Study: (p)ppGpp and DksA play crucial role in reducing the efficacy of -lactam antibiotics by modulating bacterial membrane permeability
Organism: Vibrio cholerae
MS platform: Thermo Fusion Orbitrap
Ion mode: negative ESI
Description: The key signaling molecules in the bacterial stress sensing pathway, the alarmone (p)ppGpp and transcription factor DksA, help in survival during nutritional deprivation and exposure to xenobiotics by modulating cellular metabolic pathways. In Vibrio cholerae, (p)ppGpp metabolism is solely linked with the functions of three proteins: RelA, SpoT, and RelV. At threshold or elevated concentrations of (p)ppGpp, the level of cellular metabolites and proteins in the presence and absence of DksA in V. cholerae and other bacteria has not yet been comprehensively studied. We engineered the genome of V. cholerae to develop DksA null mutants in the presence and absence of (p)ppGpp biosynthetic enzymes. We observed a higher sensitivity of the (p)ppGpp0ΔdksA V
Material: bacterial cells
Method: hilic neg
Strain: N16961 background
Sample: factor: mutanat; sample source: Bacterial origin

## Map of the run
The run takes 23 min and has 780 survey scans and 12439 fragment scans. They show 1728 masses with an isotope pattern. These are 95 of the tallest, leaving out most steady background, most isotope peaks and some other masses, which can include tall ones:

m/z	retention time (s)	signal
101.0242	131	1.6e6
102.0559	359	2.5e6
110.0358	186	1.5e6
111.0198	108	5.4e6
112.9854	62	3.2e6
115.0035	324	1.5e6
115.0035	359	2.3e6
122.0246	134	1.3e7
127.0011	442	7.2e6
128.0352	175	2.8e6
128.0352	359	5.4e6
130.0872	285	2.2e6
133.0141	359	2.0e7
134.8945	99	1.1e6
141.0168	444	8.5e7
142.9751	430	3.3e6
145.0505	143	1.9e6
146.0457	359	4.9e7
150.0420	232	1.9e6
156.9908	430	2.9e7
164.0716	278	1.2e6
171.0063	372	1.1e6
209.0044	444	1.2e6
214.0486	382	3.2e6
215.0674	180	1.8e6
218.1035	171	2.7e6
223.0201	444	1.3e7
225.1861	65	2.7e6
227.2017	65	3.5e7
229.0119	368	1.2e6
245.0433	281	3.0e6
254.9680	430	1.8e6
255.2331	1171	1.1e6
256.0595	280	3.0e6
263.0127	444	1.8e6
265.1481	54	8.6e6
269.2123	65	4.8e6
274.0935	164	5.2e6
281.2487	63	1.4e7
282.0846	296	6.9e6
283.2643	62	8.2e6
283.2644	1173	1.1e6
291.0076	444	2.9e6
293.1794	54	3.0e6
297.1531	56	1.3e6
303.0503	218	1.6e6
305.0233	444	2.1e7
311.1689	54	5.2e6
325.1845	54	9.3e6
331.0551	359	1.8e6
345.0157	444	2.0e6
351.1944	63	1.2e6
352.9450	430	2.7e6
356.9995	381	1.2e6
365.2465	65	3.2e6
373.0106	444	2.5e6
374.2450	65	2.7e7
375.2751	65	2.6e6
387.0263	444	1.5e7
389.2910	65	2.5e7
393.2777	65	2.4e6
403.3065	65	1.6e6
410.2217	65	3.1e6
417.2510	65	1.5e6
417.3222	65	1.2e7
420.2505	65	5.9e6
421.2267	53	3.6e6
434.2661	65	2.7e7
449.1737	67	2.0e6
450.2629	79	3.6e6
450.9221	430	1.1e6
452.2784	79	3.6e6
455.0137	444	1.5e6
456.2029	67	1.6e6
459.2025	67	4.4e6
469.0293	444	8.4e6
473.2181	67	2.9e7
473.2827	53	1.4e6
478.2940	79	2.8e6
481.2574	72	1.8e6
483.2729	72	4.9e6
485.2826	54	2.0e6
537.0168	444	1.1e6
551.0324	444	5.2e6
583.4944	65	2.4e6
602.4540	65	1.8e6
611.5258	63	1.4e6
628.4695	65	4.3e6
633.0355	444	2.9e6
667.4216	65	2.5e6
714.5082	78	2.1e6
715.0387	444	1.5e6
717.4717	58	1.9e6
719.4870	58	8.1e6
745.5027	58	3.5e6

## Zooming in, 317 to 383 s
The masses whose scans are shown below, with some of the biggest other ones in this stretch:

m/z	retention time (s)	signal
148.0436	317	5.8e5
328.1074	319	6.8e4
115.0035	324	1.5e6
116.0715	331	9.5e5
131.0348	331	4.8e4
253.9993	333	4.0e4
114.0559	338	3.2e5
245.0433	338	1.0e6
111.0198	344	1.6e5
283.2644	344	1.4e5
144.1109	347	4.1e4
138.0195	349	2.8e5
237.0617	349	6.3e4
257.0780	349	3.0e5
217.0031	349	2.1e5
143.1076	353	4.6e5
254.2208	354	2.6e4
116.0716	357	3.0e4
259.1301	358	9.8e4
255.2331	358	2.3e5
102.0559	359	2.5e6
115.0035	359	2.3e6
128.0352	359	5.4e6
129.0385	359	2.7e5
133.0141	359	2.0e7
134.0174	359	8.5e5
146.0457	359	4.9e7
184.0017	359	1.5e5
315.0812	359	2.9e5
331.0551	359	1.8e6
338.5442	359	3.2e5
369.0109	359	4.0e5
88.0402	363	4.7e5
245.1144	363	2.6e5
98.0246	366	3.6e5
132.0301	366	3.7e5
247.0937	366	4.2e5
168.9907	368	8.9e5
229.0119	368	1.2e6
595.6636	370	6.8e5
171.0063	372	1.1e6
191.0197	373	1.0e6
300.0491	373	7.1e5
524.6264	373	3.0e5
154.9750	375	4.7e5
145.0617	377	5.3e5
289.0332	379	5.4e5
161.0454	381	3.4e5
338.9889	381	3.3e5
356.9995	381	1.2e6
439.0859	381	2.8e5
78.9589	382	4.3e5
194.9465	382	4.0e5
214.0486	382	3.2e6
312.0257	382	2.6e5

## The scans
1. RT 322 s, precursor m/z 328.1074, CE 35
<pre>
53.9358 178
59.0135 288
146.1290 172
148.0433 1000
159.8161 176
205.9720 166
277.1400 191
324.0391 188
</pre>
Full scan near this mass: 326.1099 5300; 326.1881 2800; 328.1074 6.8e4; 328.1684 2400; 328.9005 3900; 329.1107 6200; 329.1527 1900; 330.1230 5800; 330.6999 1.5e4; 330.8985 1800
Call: Neutral losses: C6H12O6 to 148.0433. No confident formula. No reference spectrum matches.

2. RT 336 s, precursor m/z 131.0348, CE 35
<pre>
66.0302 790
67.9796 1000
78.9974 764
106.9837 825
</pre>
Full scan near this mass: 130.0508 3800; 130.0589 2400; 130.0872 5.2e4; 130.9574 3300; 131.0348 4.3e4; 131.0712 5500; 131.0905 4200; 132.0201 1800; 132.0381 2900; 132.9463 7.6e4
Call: Tentative composition C5H7O4-. This ion alone may not settle the call. Some main peaks are unassigned, so the spectrum may be mixed.

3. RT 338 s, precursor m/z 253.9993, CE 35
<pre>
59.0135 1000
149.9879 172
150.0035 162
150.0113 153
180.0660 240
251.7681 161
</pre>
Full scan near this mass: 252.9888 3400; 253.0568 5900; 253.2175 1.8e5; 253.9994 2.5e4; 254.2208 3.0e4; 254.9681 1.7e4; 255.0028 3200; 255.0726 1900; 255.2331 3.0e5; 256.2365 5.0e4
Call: Formula candidates: C8H10Cl2NO4-, score 0.22. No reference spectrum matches. The spectrum may be mixed.

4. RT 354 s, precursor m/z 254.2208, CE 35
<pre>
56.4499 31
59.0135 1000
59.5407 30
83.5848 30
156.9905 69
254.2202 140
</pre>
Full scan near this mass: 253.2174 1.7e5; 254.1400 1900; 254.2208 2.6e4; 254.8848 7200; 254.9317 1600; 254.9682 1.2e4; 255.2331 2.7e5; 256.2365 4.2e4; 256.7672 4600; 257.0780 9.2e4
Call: Tentative composition C16H29O2-. What was isolated is the M+1 isotope of that ion.

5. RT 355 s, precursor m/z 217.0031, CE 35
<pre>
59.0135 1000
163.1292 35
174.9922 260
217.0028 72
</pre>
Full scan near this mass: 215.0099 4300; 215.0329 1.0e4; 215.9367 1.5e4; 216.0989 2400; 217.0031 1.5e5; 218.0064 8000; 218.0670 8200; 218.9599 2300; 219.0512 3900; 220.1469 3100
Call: Neutral losses: C2H2O to 174.9922. Formula candidates: C4H11O6P2-, score 0.18. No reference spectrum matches.

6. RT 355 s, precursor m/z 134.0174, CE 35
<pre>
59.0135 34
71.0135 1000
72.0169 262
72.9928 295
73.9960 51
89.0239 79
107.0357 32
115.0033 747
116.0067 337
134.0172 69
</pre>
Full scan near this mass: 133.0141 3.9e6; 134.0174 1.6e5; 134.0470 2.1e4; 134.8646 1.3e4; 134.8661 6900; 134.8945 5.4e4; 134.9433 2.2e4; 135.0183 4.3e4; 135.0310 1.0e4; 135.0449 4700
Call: [M-H]- of C4H6O5, probably Malic acid, O=C(O)CC(O)C(=O)O. What was isolated is the M+1 isotope of that ion.

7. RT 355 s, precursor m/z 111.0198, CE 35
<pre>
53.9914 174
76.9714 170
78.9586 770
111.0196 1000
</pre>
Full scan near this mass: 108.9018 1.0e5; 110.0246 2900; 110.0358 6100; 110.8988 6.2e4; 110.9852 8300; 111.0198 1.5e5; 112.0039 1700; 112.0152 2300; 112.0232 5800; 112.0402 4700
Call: Likely inorganic or metal-containing ion. This scan alone may not settle the call.

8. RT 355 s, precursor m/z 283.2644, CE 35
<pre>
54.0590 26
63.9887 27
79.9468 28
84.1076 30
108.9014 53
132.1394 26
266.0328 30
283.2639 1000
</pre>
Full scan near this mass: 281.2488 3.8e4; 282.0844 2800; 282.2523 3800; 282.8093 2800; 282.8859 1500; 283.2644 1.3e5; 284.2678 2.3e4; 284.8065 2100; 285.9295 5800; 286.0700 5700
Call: Tentative composition C18H35O2-.

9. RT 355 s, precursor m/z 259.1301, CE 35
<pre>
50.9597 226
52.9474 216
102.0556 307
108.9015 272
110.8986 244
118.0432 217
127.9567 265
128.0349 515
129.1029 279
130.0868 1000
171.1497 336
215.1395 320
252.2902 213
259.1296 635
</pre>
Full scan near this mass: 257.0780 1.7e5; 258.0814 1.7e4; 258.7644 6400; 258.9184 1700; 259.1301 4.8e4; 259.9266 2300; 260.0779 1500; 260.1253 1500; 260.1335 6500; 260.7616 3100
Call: Likely formula C11H20N2O5 ([M-H]-, ion C11H19N2O5-).
Peak formulas, by exact mass: 259.1296: C11H19N2O5- precursor; 215.1395: C10H19N2O3- (CO2 lost); 171.1497: C9H19N2O- (C2O4 lost); 130.0868: C6H12NO2-; 129.1029: C6H13N2O-; 128.0349: C5H6NO3-; 102.0556: C4H8NO2-
Structure candidates for C11H20N2O5 [M-H]-, most likely first: 0.17 gamma-Glu-Ile, CCC(C)C(NC(=O)CCC(N)C(=O)O)C(=O)O; 0.10 Glu-Leu, CC(C)CC(NC(=O)C(N)CCC(=O)O)C(=O)O; 0.09 Isoleucylglutamate, CCC(C)C(N)C(=O)NC(CCC(=O)O)C(=O)O; 0.04 Leu-Glu, CC(C)CC(N)C(=O)NC(CCC(=O)O)C(=O)O; 0.03 gamma-Glutamylleucine, CC(C)CC(NC(=O)CCC(N)C(=O)O)C(=O)O; 0.57 other

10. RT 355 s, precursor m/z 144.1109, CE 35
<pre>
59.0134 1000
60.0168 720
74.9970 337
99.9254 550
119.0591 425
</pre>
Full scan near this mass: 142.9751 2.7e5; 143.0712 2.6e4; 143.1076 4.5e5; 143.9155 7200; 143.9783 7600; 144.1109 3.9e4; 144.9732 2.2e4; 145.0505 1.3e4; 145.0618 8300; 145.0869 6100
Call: The ion is C8H15O2-. What was isolated is the M+1 isotope of that ion.

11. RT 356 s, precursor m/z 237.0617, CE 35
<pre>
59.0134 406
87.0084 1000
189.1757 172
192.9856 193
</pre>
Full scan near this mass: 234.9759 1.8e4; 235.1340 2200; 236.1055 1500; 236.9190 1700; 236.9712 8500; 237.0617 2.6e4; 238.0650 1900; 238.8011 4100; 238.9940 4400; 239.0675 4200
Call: Likely formula C8H14O8 ([M-H]-, ion C8H13O8-).
Peak formulas, by exact mass: 87.0084: C3H3O3-; 59.0134: C2H3O2-
Structure candidates for C8H14O8 [M-H]-, most likely first: 0.29 3-Deoxy-manno-oct-2-ulosonic acid, O=C(O)C1(O)CC(O)C(O)C(C(O)CO)O1; 0.26 O=C(O)C(=O)CC(O)C(O)C(O)C(O)CO; 0.04 2,4,5,6,7,8-hexahydroxy-3-oxooctanal, O=CC(O)C(=O)C(O)C(O)C(O)C(O)CO; 0.41 other

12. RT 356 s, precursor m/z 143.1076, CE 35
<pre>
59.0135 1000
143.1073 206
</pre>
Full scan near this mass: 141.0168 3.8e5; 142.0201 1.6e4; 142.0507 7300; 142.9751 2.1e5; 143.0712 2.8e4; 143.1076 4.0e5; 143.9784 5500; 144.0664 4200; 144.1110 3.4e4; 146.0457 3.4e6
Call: Likely formula C8H16O2 ([M-H]-, ion C8H15O2-).
Peak formulas, by exact mass: 143.1073: C8H15O2- precursor; 59.0135: C2H3O2- (C6H12 lost)
Structure candidates for C8H16O2 [M-H]-, most likely first: 0.25 Hexyl acetate, CCCCCCOC(C)=O; 0.75 other

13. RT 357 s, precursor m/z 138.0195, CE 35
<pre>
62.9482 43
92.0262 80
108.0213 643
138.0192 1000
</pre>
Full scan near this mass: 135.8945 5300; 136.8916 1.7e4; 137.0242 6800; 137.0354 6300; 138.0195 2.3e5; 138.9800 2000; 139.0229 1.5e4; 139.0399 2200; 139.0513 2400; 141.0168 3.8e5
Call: Likely formula C6H5NO3 ([M-H]-, ion C6H4NO3-).

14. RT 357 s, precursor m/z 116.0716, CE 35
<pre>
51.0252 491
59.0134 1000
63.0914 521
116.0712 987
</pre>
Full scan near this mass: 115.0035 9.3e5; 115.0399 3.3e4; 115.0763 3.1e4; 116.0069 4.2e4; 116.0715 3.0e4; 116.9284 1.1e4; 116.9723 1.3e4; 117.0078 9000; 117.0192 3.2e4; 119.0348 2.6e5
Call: Tentative composition C5H10NO2-. The spectrum may be mixed.

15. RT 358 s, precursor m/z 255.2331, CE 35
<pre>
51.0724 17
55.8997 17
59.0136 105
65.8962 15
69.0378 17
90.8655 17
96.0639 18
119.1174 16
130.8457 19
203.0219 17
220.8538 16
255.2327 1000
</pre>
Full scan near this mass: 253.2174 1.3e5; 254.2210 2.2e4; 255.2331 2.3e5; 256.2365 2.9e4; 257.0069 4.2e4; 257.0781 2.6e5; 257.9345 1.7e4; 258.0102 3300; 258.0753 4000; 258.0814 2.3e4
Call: Tentative composition C16H31O2-.

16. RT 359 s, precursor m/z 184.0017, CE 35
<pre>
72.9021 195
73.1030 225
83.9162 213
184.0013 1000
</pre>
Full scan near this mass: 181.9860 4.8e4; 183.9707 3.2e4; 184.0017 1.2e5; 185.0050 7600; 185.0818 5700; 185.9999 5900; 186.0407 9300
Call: Tentative composition C3H7NO6P-. This scan alone may not settle the call.

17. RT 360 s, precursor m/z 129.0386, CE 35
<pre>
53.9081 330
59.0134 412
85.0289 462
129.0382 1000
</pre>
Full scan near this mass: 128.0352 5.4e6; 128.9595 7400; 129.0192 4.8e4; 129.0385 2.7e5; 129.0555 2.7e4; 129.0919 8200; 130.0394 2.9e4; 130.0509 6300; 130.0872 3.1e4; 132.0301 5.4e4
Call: Tentative composition C5H6NO3-. What was isolated is the M+1 isotope of that ion.

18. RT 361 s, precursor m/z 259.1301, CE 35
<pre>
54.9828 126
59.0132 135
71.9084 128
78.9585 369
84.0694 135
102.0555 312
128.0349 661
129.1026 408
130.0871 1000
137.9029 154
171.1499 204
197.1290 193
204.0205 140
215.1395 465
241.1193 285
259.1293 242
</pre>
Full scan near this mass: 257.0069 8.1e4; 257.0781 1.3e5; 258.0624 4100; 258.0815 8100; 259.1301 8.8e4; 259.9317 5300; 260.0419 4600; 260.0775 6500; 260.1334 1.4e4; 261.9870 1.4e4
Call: Tentatively Leu-Glu, CC(C)CC(N)C(=O)NC(CCC(=O)O)C(=O)O or a related isomer (C11H20N2O5, [M-H]-).
Peak formulas, by exact mass: 259.1293: C11H19N2O5- precursor; 241.1193: C11H17N2O4- (H2O lost); 215.1395: C10H19N2O3- (CO2 lost); 197.1290: C10H17N2O2- (CH2O3 lost); 171.1499: C9H19N2O- (C2O4 lost); 130.0871: C6H12NO2-; 129.1026: C6H13N2O-; 128.0349: C5H6NO3-; 102.0555: C4H8NO2-; 59.0132: C2H3O2-
Structure candidates for C11H20N2O5 [M-H]-, most likely first: 0.10 Leu-Glu, CC(C)CC(N)C(=O)NC(CCC(=O)O)C(=O)O; 0.07 Isoleucylglutamate, CCC(C)C(N)C(=O)NC(CCC(=O)O)C(=O)O; 0.83 other

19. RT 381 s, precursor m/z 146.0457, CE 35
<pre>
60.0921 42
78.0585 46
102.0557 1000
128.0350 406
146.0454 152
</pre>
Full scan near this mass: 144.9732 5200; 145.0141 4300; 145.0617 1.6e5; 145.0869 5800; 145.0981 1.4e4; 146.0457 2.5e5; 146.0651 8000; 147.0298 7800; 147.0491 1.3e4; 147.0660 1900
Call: The ion is C5H8NO4-.
Peak formulas, by exact mass: 146.0454: C5H8NO4- precursor; 128.0350: C5H6NO3- (H2O lost); 102.0557: C4H8NO2- (CO2 lost)

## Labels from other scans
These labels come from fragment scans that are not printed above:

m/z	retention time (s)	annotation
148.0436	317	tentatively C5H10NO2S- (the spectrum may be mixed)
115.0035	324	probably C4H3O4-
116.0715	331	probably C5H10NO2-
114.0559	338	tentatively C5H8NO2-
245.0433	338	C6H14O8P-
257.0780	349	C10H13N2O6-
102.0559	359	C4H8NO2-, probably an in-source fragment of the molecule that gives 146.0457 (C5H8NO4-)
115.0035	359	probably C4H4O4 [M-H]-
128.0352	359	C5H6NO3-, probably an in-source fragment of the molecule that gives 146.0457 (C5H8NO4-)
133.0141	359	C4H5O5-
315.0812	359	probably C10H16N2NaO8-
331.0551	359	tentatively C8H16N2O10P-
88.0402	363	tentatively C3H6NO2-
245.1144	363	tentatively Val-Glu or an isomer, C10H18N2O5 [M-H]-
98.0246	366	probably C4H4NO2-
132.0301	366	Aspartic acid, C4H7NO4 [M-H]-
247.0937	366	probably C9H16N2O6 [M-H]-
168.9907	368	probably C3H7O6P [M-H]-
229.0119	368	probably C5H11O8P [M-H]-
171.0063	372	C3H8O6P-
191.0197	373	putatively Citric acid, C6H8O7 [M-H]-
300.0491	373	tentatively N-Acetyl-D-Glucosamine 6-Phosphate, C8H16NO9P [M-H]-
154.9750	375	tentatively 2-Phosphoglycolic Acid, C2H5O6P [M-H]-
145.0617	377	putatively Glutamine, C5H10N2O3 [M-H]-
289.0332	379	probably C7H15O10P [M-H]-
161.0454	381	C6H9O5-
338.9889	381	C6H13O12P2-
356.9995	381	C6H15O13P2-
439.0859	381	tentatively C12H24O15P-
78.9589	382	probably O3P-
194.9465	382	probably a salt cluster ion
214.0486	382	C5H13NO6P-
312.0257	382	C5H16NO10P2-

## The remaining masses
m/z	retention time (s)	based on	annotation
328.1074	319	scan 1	unassigned
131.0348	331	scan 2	tentatively C5H7O4- (the spectrum may be mixed)
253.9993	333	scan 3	unassigned
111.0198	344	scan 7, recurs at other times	probably an inorganic or metal-containing ion (perhaps background, or a peak's tail)
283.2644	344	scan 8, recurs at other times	tentatively C18H35O2- (perhaps background, or a peak's tail)
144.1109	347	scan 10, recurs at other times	perhaps an isotope peak of C8H15O2- (perhaps background, or a peak's tail)
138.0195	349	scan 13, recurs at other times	probably C6H5NO3 [M-H]- (perhaps background, or a peak's tail)
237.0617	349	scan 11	probably C8H14O8 [M-H]-
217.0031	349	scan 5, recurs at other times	unassigned (perhaps background, or a peak's tail)
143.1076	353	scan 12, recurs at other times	probably C8H16O2 [M-H]- (perhaps background, or a peak's tail)
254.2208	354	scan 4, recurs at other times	perhaps an isotope peak of C16H29O2- (perhaps background, or a peak's tail)
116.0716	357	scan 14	tentatively C5H10NO2- (the spectrum may be mixed)
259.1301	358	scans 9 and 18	tentatively Leu-Glu or an isomer, C11H20N2O5 [M-H]-
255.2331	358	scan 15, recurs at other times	tentatively C16H31O2- (perhaps background, or a peak's tail)
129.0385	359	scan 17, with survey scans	probably an isotope peak of 128.0352
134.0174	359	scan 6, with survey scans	probably an isotope peak of 133.0141
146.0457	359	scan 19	C5H8NO4-
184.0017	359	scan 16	tentatively C3H7NO6P-
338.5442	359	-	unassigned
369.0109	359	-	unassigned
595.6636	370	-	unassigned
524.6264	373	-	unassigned